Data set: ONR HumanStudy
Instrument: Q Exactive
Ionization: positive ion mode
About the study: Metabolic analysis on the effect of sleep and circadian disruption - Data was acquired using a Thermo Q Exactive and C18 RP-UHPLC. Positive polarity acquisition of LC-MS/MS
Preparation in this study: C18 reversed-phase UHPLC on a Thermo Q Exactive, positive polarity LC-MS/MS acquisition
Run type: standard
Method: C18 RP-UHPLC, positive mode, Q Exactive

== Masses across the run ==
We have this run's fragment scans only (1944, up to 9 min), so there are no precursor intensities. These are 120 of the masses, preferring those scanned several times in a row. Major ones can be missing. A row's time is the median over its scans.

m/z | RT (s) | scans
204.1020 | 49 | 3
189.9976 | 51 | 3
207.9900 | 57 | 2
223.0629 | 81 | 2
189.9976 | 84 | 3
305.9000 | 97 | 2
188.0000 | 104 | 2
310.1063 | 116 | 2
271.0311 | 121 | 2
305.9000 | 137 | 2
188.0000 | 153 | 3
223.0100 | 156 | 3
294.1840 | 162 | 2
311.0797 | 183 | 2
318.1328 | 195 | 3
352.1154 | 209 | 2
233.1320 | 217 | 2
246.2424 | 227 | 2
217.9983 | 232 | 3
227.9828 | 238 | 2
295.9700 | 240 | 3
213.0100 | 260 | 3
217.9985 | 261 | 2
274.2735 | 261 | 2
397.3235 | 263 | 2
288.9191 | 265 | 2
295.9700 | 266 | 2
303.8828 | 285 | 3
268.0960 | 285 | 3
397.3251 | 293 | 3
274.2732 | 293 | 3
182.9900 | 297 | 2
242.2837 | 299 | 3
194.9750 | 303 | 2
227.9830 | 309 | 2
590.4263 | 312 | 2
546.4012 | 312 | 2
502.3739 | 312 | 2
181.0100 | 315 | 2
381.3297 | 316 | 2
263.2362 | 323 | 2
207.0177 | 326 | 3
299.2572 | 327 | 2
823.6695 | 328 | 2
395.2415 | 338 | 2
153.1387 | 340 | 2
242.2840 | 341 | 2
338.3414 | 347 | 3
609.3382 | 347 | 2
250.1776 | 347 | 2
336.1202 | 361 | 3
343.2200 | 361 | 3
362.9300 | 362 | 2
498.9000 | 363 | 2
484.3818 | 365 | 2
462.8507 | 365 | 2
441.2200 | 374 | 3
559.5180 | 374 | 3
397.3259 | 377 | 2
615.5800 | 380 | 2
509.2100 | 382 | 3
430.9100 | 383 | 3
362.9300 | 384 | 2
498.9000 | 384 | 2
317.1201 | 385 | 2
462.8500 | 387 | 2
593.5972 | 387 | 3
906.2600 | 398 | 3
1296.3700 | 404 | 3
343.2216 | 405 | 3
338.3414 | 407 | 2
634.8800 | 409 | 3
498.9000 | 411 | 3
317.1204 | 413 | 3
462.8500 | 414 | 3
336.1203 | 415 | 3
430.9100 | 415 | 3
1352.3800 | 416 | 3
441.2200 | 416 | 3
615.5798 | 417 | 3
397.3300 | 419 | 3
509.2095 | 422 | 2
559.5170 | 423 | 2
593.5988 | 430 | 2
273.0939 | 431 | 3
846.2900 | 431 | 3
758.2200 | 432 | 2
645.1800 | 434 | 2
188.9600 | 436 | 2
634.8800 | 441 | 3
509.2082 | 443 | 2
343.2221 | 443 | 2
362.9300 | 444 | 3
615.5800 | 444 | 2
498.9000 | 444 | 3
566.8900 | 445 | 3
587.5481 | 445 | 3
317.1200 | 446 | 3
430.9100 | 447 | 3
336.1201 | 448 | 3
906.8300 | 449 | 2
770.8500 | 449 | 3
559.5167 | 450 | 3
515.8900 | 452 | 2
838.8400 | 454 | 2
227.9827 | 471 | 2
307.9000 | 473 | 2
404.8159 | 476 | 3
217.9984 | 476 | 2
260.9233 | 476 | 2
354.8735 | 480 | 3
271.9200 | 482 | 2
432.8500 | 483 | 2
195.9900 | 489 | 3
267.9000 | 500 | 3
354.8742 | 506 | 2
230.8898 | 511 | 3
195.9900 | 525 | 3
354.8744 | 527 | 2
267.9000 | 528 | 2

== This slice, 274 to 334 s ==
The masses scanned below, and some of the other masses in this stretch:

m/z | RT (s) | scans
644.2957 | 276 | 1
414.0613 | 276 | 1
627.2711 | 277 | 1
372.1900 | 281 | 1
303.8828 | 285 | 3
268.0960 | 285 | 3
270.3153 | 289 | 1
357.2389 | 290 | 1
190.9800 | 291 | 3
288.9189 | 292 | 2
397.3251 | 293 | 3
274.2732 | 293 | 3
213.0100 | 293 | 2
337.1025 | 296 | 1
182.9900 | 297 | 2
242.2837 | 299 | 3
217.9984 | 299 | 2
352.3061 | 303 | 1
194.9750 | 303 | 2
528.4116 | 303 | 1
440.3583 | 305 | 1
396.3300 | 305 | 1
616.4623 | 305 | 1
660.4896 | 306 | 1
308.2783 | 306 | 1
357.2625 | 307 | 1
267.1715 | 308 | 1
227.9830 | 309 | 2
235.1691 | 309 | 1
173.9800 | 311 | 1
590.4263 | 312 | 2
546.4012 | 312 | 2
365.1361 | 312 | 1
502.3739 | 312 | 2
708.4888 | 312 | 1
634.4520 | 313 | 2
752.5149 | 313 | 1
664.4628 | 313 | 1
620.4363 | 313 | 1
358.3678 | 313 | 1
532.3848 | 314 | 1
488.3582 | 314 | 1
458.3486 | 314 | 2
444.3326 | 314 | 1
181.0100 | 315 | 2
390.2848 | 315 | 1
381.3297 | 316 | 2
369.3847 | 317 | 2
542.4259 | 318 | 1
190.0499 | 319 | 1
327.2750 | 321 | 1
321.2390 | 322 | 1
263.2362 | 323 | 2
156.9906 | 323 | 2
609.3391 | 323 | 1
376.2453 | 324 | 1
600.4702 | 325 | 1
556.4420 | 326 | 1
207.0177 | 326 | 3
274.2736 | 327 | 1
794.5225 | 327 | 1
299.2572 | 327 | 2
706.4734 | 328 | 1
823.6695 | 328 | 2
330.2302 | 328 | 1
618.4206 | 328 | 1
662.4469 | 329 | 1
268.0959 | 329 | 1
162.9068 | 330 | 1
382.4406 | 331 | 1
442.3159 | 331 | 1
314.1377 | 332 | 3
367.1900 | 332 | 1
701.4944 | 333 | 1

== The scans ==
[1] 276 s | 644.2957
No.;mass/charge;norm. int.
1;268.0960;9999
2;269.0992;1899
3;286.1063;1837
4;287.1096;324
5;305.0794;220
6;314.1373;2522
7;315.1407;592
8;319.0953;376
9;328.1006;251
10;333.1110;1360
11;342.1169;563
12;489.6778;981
[2M+NH4]+ of C18H19NO4; best candidate, uncertain: Coumarin 314, CCOC(=O)c1cc2cc3c4c(c2oc1=O)CCCN4CCC3. This ion alone may not settle the call. (p = 0.69).
Peak formulas, by exact mass: 268.0960 C16H14NO3+ | 286.1063 C16H16NO4+ | 314.1373 C18H20NO4+

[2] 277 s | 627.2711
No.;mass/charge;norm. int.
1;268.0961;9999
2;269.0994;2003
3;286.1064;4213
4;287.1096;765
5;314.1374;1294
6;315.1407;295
Appears at about the same time as scan 1, and the two masses fit one molecule, C18H19NO4, as [2M+NH4]+ there and [2M+H]+ here. That would make the ion C36H39N2O8+.
Peak formulas, by exact mass: 268.0961 C16H14NO3+ | 286.1064 C16H16NO4+ | 314.1374 C18H20NO4+

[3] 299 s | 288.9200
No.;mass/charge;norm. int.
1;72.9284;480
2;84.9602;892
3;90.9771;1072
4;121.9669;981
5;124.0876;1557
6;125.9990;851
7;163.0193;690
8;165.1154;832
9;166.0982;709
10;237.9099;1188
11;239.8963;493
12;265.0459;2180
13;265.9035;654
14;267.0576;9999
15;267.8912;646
Likely inorganic or metal-containing ion. (p = 0.80)

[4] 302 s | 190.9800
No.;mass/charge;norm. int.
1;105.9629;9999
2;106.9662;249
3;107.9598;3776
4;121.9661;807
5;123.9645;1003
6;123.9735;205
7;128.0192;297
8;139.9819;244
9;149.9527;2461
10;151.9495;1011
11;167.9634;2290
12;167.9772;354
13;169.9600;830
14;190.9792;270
Likely inorganic or metal-containing ion. (p = 0.80)

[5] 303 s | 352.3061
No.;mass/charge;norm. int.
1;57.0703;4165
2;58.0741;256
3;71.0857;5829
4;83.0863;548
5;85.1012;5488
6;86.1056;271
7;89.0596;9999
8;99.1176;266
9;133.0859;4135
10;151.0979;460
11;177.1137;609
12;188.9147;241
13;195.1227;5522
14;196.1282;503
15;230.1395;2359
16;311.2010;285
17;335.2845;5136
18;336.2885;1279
Likely formula C18H38O5 ([M+NH4]+, ion C18H42NO5+). (p = 0.97).
Peak formulas, by exact mass: 57.0703 C4H9+ | 71.0857 C5H11+ | 83.0863 C6H11+ | 85.1012 C6H13+ | 195.1227 C8H19O5+
Candidates for C18H38O5 [M+NH4]+, with the chance of each: 2-[2-[2-(2-decoxyethoxy)ethoxy]ethoxy]ethanol, CCCCCCCCCCOCCOCCOCCOCCO (0.57) | 2-[2-[2-[2-(8-methylnonoxy)ethoxy]ethoxy]ethoxy]ethanol, CC(C)CCCCCCCOCCOCCOCCOCCO (0.07) | something else (0.36)

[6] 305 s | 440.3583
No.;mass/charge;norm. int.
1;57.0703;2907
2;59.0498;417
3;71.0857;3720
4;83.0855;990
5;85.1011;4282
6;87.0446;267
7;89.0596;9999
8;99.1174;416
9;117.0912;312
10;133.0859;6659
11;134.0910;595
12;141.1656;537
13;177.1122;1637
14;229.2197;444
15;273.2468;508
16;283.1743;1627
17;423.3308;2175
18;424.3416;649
Likely formula C22H46O7 ([M+NH4]+, ion C22H50NO7+). (p = 0.99).
Peak formulas, by exact mass: 57.0703 C4H9+ | 59.0498 C3H7O+ | 71.0857 C5H11+ | 83.0855 C6H11+ | 85.1011 C6H13+ | 89.0596 C4H9O2+ | 99.1174 C7H15+ | 133.0859 C6H13O3+ | 177.1122 C8H17O4+ | 283.1743 C12H27O7+ | 423.3308 C22H47O7+
Candidates for C22H46O7 [M+NH4]+, with the chance of each: CCCCCCCCCCOCCOCCOCCOCCOCCOCCO (0.60) | CC(C)CCCCCCCOCCOCCOCCOCCOCCOCCO (0.06) | something else (0.34)

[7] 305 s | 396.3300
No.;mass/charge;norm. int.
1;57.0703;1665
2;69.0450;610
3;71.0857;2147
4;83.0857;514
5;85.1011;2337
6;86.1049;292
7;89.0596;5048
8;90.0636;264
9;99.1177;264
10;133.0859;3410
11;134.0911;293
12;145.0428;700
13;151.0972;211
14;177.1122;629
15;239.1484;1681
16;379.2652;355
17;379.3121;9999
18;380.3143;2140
The ion is C20H46NO6+. (p = 1.00).
Peak formulas, by exact mass: 57.0703 C4H9+ | 71.0857 C5H11+ | 83.0857 C6H11+ | 85.1011 C6H13+ | 89.0596 C4H9O2+ | 133.0859 C6H13O3+ | 177.1122 C8H17O4+ | 239.1484 C10H23O6+

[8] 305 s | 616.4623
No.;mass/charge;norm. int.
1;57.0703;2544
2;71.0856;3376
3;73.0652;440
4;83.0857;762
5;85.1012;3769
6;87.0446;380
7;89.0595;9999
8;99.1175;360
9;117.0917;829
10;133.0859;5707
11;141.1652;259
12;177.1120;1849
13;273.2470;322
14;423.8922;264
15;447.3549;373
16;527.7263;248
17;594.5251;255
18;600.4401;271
Likely formula C30H62O11 ([M+NH4]+, ion C30H66NO11+). (p = 0.99).
Peak formulas, by exact mass: 57.0703 C4H9+ | 71.0856 C5H11+ | 73.0652 C4H9O+ | 83.0857 C6H11+ | 85.1012 C6H13+ | 89.0595 C4H9O2+ | 117.0917 C6H13O2+ | 133.0859 C6H13O3+ | 177.1120 C8H17O4+
Candidates for C30H62O11 [M+NH4]+, with the chance of each: CCCCCCCCCCOCCOCCOCCOCCOCCOCCOCCOCCOCCOCCO (0.46) | something else (0.54)

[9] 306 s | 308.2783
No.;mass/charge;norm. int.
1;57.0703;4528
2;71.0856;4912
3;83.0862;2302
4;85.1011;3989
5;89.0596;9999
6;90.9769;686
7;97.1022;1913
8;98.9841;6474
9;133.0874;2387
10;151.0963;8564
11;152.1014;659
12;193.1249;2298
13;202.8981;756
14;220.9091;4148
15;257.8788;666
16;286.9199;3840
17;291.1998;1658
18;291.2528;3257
Likely formula C16H34O4 ([M+NH4]+, ion C16H38NO4+). (p = 0.94).
Peak formulas, by exact mass: 57.0703 C4H9+ | 71.0856 C5H11+ | 83.0862 C6H11+ | 85.1011 C6H13+ | 151.0963 C6H15O4+ | 291.2528 C16H35O4+
Candidates for C16H34O4 [M+NH4]+, with the chance of each: 2-[2-(2-decoxyethoxy)ethoxy]ethanol, CCCCCCCCCCOCCOCCOCCO (0.15) | 2-[2-[2-(7-methylnonoxy)ethoxy]ethoxy]ethanol, CCC(C)CCCCCCOCCOCCOCCO (0.04) | 2-[2-[2-(8-methylnonoxy)ethoxy]ethoxy]ethanol, CC(C)CCCCCCCOCCOCCOCCO (0.03) | something else (0.78)

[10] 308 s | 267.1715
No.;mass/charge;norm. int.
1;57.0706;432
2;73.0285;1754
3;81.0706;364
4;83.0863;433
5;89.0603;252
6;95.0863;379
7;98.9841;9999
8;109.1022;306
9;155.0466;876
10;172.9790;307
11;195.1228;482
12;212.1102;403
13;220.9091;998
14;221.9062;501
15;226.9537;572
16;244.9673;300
Tentative formulas, best first: C12H28O4P+ 0.50.

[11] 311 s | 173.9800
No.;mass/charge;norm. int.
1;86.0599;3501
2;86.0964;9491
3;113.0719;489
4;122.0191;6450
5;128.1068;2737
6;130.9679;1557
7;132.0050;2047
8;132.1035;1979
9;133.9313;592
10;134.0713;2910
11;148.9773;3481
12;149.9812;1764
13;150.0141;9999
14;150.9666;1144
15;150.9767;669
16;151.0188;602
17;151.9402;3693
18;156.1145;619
Unassigned.

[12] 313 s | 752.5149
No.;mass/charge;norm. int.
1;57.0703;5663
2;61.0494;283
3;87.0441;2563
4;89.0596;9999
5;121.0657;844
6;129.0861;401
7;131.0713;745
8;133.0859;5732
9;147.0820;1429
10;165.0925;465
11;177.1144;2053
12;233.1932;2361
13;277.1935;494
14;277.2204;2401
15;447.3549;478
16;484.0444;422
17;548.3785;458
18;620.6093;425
The ion is C38H74NO13+. (p = 0.99).
Peak formulas, by exact mass: 57.0703 C4H9+ | 87.0441 C4H7O2+ | 89.0596 C4H9O2+ | 121.0657 C8H9O+ | 133.0859 C6H13O3+ | 177.1144 C11H15NO+• | 548.3785 C28H54NO9+

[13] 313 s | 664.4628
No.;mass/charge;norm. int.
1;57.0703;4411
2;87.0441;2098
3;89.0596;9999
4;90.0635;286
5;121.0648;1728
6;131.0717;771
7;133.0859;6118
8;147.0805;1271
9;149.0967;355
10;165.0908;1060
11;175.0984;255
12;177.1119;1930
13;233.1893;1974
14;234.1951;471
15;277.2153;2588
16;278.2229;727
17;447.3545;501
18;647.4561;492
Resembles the [M+NH4]+ spectrum of Nonoxynol-9 (CCCCCCCCCc1ccc(OCCOCCOCCOCCOCCOCCOCCOCCOCCO)cc1, m/z 634.4525); the precursor differs by +CH2O. Ion C34H66NO11+, neutral C34H62O11. Treat the relationship as a lead only.
Peak formulas, by exact mass: 57.0703 C4H9+ | 87.0441 C4H7O2+ | 89.0596 C4H9O2+ | 121.0648 C8H9O+ | 133.0859 C6H13O3+ | 147.0805 C10H11O+ | 149.0967 C10H13O+ | 165.0908 C10H13O2+ | 177.1119 C8H17O4+ | 277.2153 C18H29O2+

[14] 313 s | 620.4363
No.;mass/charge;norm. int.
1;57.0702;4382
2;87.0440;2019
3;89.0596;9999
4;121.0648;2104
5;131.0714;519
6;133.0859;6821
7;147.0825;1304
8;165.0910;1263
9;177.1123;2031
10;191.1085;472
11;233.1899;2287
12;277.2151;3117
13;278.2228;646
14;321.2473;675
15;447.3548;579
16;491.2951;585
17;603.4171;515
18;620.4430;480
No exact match. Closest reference: Nonoxynol-9, CCCCCCCCCc1ccc(OCCOCCOCCOCCOCCOCCOCCOCCOCCO)cc1 ([M+NH4]+ 634.4525), shifted by -14.0157 (-CH2). That gives C32H58O10 ([M+NH4]+). Most simply one CH2 fewer (demethylated form or lower homolog), position undetermined. Treat the relationship as a lead only.
Peak formulas, by exact mass: 57.0702 C4H9+ | 87.0440 C4H7O2+ | 89.0596 C4H9O2+ | 121.0648 C8H9O+ | 133.0859 C6H13O3+ | 165.0910 C10H13O2+ | 177.1123 C8H17O4+ | 233.1899 C16H25O+ | 277.2151 C18H29O2+ | 620.4430 C32H62NO10+ precursor

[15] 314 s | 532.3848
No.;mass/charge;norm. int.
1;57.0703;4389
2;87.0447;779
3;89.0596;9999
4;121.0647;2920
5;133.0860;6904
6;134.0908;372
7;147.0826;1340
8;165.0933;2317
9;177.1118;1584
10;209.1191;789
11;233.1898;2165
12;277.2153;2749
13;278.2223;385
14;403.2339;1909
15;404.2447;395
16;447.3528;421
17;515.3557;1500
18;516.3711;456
Likely formula C28H50O8 ([M+NH4]+, ion C28H54NO8+). (p = 0.98).
Peak formulas, by exact mass: 57.0703 C4H9+ | 87.0447 C4H7O2+ | 121.0647 C8H9O+ | 233.1898 C16H25O+ | 277.2153 C18H29O2+ | 403.2339 C20H35O8+ | 515.3557 C28H51O8+
Candidates for C28H50O8 [M+NH4]+, with the chance of each: CC(C)(C)CC(C)(C)c1ccc(OCCOCCOCCOCCOCCOCCOCCO)cc1 (0.54) | something else (0.46)

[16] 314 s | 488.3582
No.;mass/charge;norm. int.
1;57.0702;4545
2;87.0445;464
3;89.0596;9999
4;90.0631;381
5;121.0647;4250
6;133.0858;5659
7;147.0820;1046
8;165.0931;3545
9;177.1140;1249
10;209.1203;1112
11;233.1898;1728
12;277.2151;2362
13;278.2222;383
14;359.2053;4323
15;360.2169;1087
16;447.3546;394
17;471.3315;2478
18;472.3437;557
Likely formula C26H46O7 ([M+NH4]+, ion C26H50NO7+). (p = 0.98).
Peak formulas, by exact mass: 57.0702 C4H9+ | 87.0445 C4H7O2+ | 121.0647 C8H9O+ | 209.1203 C15H15N+• | 233.1898 C16H25O+ | 359.2053 C18H31O7+ | 471.3315 C26H47O7+
Candidates for C26H46O7 [M+NH4]+, with the chance of each: CC(C)(C)CC(C)(C)c1ccc(OCCOCCOCCOCCOCCOCCO)cc1 (0.55) | something else (0.45)

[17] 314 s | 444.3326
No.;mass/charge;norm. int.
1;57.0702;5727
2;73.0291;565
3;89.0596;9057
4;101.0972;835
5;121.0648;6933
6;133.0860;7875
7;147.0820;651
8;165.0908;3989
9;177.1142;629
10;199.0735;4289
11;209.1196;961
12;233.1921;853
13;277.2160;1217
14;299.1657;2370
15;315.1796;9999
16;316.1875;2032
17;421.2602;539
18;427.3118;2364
Likely formula C24H42O6 ([M+NH4]+, ion C24H46NO6+). (p = 0.97). Class: Benzene and substituted derivatives.
Peak formulas, by exact mass: 57.0702 C4H9+ | 73.0291 C3H5O2+ | 121.0648 C8H9O+ | 165.0908 C10H13O2+ | 315.1796 C16H27O6+
Candidates for C24H42O6 [M+NH4]+, with the chance of each: CC(C)(C)CC(C)(C)c1ccc(OCCOCCOCCOCCOCCO)cc1 (0.59) | something else (0.41)

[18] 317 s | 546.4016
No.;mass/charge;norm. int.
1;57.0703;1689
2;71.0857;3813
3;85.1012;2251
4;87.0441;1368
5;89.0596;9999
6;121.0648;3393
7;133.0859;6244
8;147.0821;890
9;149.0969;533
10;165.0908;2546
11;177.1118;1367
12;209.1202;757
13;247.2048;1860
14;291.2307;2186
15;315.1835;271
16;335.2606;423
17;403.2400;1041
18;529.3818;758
Likely formula C29H52O8 ([M+NH4]+, ion C29H56NO8+). (p = 0.98). Class: Phenol ethers.
Peak formulas, by exact mass: 57.0703 C4H9+ | 71.0857 C5H11+ | 85.1012 C6H13+ | 87.0441 C4H7O2+ | 121.0648 C8H9O+ | 149.0969 C10H13O+ | 165.0908 C10H13O2+ | 247.2048 C17H27O+ | 291.2307 C19H31O2+
Candidates for C29H52O8 [M+NH4]+, with the chance of each: CCCCCCCCCc1ccc(OCCOCCOCCOCCOCCOCCOCCO)cc1 (0.49) | CCCCCCC(C)(C)c1ccc(OCCOCCOCCOCCOCCOCCOCCO)cc1 (0.06) | CCC(C)CCC(CC)c1ccc(OCCOCCOCCOCCOCCOCCOCCO)cc1 (0.05) | CC(C)CCCCCCc1ccc(OCCOCCOCCOCCOCCOCCOCCO)cc1 (0.03) | something else (0.37)

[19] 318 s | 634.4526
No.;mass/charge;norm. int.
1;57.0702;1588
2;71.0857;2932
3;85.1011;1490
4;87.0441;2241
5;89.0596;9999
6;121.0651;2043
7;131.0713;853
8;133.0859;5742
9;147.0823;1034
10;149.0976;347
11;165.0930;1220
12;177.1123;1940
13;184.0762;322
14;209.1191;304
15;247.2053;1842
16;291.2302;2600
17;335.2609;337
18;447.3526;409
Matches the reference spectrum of Nonoxynol-9. Formula C33H60O10, ion [M+NH4]+, structure CCCCCCCCCc1ccc(OCCOCCOCCOCCOCCOCCOCCOCCOCCO)cc1.
Peak formulas, by exact mass: 57.0702 C4H9+ (*CCCC) | 71.0857 C5H11+ (*CCCCC) | 85.1011 C6H13+ (*CCCCCC) | 87.0441 C4H7O2+ | 89.0596 C4H9O2+ (*CCOCCO) | 121.0651 C8H9O+ | 133.0859 C6H13O3+ (*CCOCCOCCO) | 177.1123 C8H17O4+ (*CCOCCOCCOCCO) | 247.2053 C17H27O+ (*CCOc1ccc(CCCCCCCCC)cc1)

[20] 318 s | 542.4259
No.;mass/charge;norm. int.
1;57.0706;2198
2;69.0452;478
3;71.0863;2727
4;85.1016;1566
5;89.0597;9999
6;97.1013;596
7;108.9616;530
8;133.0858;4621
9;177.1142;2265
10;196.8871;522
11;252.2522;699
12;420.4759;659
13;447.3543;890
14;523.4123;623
The ion is C27H60NO9+. (p = 1.00).
Peak formulas, by exact mass: 57.0706 C4H9+ | 71.0863 C5H11+ | 85.1016 C6H13+ | 89.0597 C4H9O2+ | 97.1013 C7H13+ | 133.0858 C6H13O3+ | 177.1142 C11H15NO+•

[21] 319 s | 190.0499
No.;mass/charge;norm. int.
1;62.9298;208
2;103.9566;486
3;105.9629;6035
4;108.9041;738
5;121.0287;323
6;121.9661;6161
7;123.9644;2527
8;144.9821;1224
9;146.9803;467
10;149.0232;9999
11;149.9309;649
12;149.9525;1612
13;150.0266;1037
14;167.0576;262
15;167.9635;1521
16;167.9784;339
Ion formula probably C10H8NO3+. Some main peaks are unassigned, so the spectrum may be mixed.

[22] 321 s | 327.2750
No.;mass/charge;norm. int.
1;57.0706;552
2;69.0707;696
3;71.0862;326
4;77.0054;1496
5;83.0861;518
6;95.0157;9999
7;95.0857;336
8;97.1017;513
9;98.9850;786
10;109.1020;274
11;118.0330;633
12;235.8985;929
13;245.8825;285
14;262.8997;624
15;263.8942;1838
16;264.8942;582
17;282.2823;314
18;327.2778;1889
No annotation.

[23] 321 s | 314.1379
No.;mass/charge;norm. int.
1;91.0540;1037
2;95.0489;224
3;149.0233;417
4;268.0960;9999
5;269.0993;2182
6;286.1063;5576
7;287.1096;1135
The ion is C18H20NO4+. (p = 1.00).
Peak formulas, by exact mass: 91.0540 C7H7+ | 149.0233 C8H5O3+ | 268.0960 C16H14NO3+ | 286.1063 C16H16NO4+

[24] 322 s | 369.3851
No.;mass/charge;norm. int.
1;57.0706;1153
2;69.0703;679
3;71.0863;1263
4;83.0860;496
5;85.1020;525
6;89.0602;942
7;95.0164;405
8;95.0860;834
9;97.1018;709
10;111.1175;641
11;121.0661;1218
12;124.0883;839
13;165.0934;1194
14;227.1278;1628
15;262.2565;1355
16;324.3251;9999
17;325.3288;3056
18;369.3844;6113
[M+H]+ of C23H48N2O; a weak lead is Stearamidopropyl dimethylamine, CCCCCCCCCCCCCCCCCC(=O)NCCCN(C)C or something close to it. (p = 0.59). Class: Fatty Acyls.
Peak formulas, by exact mass: 57.0706 C4H9+ | 69.0703 C5H9+ | 71.0863 C5H11+ | 83.0860 C6H11+ | 85.1020 C6H13+ | 95.0860 C7H11+ | 97.1018 C7H13+ | 111.1175 C8H15+ | 324.3251 C21H42NO+ | 369.3844 C23H49N2O+ precursor

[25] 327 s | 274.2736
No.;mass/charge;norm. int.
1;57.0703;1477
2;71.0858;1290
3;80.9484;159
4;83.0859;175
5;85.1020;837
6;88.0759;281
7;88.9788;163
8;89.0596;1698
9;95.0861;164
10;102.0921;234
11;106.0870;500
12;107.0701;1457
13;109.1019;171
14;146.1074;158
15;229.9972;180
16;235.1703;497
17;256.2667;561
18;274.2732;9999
Likely formula C16H35NO2 ([M+H]+, ion C16H36NO2+). (p = 0.89).
Peak formulas, by exact mass: 57.0703 C4H9+ | 71.0858 C5H11+ | 83.0859 C6H11+ | 85.1020 C6H13+ | 88.0759 C4H10NO+ | 95.0861 C7H11+ | 102.0921 C5H12NO+ | 106.0870 C4H12NO2+ | 109.1019 C8H13+ | 274.2732 C16H36NO2+ precursor

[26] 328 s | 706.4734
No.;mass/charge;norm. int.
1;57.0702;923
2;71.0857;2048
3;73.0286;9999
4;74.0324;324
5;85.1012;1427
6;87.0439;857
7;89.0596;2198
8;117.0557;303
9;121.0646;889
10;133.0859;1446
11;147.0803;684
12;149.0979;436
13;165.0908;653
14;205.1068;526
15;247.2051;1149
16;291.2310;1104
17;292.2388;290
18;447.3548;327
Likely formula C36H64O12 ([M+NH4]+, ion C36H68NO12+). (p = 0.92).
Peak formulas, by exact mass: 57.0702 C4H9+ | 71.0857 C5H11+ | 73.0286 C3H5O2+ | 85.1012 C6H13+ | 87.0439 C4H7O2+ | 89.0596 C4H9O2+ | 121.0646 C8H9O+ | 133.0859 C6H13O3+ | 147.0803 C10H11O+ | 165.0908 C10H13O2+ | 205.1068 C9H17O5+ | 247.2051 C17H27O+ | 291.2310 C19H31O2+
Candidates for C36H64O12 [M+NH4]+, with the chance of each: CCCCCCCCCc1ccc(OCCOCCOCCOCCOCCOCCOCCOCCOCCOCCOC=O)cc1 (in silico) (0.15) | CCCCCCCCCc1ccc(OCCOCCOCCOCCOCCOCCOCCOCCOCCOCC(=O)OC)cc1 (0.08) | CCCCCCCCCc1ccc(OCCOCCOCCOCCOCCOCCOCCOCCOCCOCCC(=O)O)cc1 (0.07) | something else (0.70)

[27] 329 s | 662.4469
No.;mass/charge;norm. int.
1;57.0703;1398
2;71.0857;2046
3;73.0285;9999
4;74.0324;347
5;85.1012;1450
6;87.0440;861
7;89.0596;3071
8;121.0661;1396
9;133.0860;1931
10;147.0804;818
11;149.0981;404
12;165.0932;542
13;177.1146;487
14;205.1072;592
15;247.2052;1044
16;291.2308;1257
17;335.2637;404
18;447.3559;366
Likely formula C34H60O11 ([M+NH4]+, ion C34H64NO11+). (p = 0.89). Class: Benzene and substituted derivatives.
Peak formulas, by exact mass: 57.0703 C4H9+ | 71.0857 C5H11+ | 73.0285 C3H5O2+ | 85.1012 C6H13+ | 87.0440 C4H7O2+ | 89.0596 C4H9O2+ | 133.0860 C6H13O3+ | 147.0804 C10H11O+ | 205.1072 C9H17O5+ | 247.2052 C17H27O+ | 291.2308 C19H31O2+
Candidates for C34H60O11 [M+NH4]+, with the chance of each: CCCCCCCCCc1ccc(OCCOCCOCCOCCOCCOCCOCCOCCOCCOC=O)cc1 (in silico) (0.14) | CCCCCCCCCc1ccc(OCCOCCOCCOCCOCCOCCOCCOCCOCCC(=O)O)cc1 (0.13) | CCCCCCCCCc1ccc(OCCOCCOCCOCCOCCOCCOCCOCCOCC(=O)OC)cc1 (0.05) | something else (0.68)

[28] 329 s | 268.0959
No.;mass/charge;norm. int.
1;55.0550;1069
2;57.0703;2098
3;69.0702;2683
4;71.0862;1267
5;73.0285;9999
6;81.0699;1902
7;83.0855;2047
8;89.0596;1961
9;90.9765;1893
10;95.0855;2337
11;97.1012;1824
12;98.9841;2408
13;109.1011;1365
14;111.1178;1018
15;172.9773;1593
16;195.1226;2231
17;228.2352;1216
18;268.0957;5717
Ion formula probably C16H14NO3+. This spectrum alone may not be enough to confirm it.

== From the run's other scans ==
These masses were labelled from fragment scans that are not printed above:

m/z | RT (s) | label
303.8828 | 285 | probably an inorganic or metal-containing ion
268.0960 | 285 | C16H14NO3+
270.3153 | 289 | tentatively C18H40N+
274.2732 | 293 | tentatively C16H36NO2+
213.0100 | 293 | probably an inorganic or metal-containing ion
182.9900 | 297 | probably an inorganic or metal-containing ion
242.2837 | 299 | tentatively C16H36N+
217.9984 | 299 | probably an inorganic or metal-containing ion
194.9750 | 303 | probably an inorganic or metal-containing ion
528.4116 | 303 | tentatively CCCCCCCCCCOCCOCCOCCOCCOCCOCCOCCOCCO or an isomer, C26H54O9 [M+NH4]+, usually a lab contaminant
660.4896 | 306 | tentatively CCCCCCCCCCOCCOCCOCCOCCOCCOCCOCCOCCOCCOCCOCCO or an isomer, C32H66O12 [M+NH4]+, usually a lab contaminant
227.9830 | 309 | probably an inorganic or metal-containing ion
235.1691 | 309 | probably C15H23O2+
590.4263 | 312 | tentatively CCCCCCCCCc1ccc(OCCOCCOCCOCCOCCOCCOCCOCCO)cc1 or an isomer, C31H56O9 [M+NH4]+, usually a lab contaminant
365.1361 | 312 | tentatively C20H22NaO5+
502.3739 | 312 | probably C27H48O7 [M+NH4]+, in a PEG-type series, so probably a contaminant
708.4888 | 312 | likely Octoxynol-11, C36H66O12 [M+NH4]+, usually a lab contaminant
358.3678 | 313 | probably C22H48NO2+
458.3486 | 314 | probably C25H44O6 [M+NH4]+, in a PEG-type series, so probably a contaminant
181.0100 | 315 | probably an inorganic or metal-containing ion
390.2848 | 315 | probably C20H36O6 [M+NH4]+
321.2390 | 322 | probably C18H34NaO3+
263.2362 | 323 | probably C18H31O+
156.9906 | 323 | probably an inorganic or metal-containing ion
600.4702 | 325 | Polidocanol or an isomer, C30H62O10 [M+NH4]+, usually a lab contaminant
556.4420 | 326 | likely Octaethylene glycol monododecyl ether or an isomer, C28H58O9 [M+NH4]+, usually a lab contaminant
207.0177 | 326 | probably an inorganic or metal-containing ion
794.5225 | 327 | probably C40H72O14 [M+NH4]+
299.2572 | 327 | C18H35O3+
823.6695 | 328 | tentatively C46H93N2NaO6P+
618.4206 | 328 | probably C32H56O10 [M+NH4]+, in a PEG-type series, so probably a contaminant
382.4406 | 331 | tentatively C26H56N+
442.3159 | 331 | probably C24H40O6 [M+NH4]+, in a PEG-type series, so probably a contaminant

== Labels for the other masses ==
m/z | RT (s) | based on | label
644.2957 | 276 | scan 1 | tentatively Coumarin 314, C18H19NO4 [2M+NH4]+, usually a lab contaminant
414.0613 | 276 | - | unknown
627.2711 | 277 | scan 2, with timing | probably [2M+H]+ of the molecule that gives 644.2957 (tentatively Coumarin 314), usually a lab contaminant
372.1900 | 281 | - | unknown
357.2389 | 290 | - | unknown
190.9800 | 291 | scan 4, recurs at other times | probably an inorganic or metal-containing ion (perhaps background, or a peak's tail)
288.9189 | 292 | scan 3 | probably an inorganic or metal-containing ion
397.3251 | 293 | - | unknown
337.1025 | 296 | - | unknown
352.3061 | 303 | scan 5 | probably C18H38O5 [M+NH4]+
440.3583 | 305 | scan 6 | probably C22H46O7 [M+NH4]+, in a PEG-type series, so probably a contaminant
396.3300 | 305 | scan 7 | C20H46NO6+
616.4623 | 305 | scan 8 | probably C30H62O11 [M+NH4]+, in a PEG-type series, so probably a contaminant
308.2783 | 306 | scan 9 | probably C16H34O4 [M+NH4]+
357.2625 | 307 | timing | probably [M+Na]+ of the molecule that gives 352.3061 (C18H38O5)
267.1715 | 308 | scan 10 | unknown
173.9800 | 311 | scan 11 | unknown
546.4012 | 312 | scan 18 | probably C29H52O8 [M+NH4]+, in a PEG-type series, so probably a contaminant
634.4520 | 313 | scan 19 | putatively Nonoxynol-9, C33H60O10 [M+NH4]+, usually a lab contaminant
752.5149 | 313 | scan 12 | C38H74NO13+, in a PEG-type series, so probably a contaminant
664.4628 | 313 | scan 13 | probably C34H62O11 [M+NH4]+, in a PEG-type series, so probably a contaminant
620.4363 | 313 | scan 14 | probably C32H58O10 [M+NH4]+, in a PEG-type series, so probably a contaminant
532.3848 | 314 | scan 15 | probably C28H50O8 [M+NH4]+, in a PEG-type series, so probably a contaminant
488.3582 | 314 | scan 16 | probably C26H46O7 [M+NH4]+, in a PEG-type series, so probably a contaminant
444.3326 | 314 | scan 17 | probably C24H42O6 [M+NH4]+, in a PEG-type series, so probably a contaminant
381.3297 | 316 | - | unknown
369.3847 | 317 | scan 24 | tentatively Stearamidopropyl dimethylamine or an isomer, C23H48N2O [M+H]+, usually a lab contaminant
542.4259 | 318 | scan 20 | C27H60NO9+
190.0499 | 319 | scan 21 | tentatively C10H8NO3+ (the spectrum may be mixed)
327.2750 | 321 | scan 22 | unknown
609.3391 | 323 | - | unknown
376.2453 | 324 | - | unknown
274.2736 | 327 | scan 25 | probably C16H35NO2 [M+H]+
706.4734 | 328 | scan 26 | probably C36H64O12 [M+NH4]+, in a PEG-type series, so probably a contaminant
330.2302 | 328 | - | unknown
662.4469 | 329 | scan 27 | probably C34H60O11 [M+NH4]+, in a PEG-type series, so probably a contaminant
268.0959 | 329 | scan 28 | tentatively C16H14NO3+
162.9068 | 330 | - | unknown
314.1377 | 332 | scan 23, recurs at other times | C18H20NO4+ (perhaps background, or a peak's tail)
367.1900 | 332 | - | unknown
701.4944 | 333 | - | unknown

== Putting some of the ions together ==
- At 276 s, 2 masses probably come from one molecule, tentatively Coumarin 314 (C18H19NO4), usually a lab contaminant: 644.2957 [2M+NH4]+ and 627.2711 [2M+H]+.
- At 303 s, 2 masses probably come from one molecule, C18H38O5: 352.3061 [M+NH4]+ and 357.2625 [M+Na]+.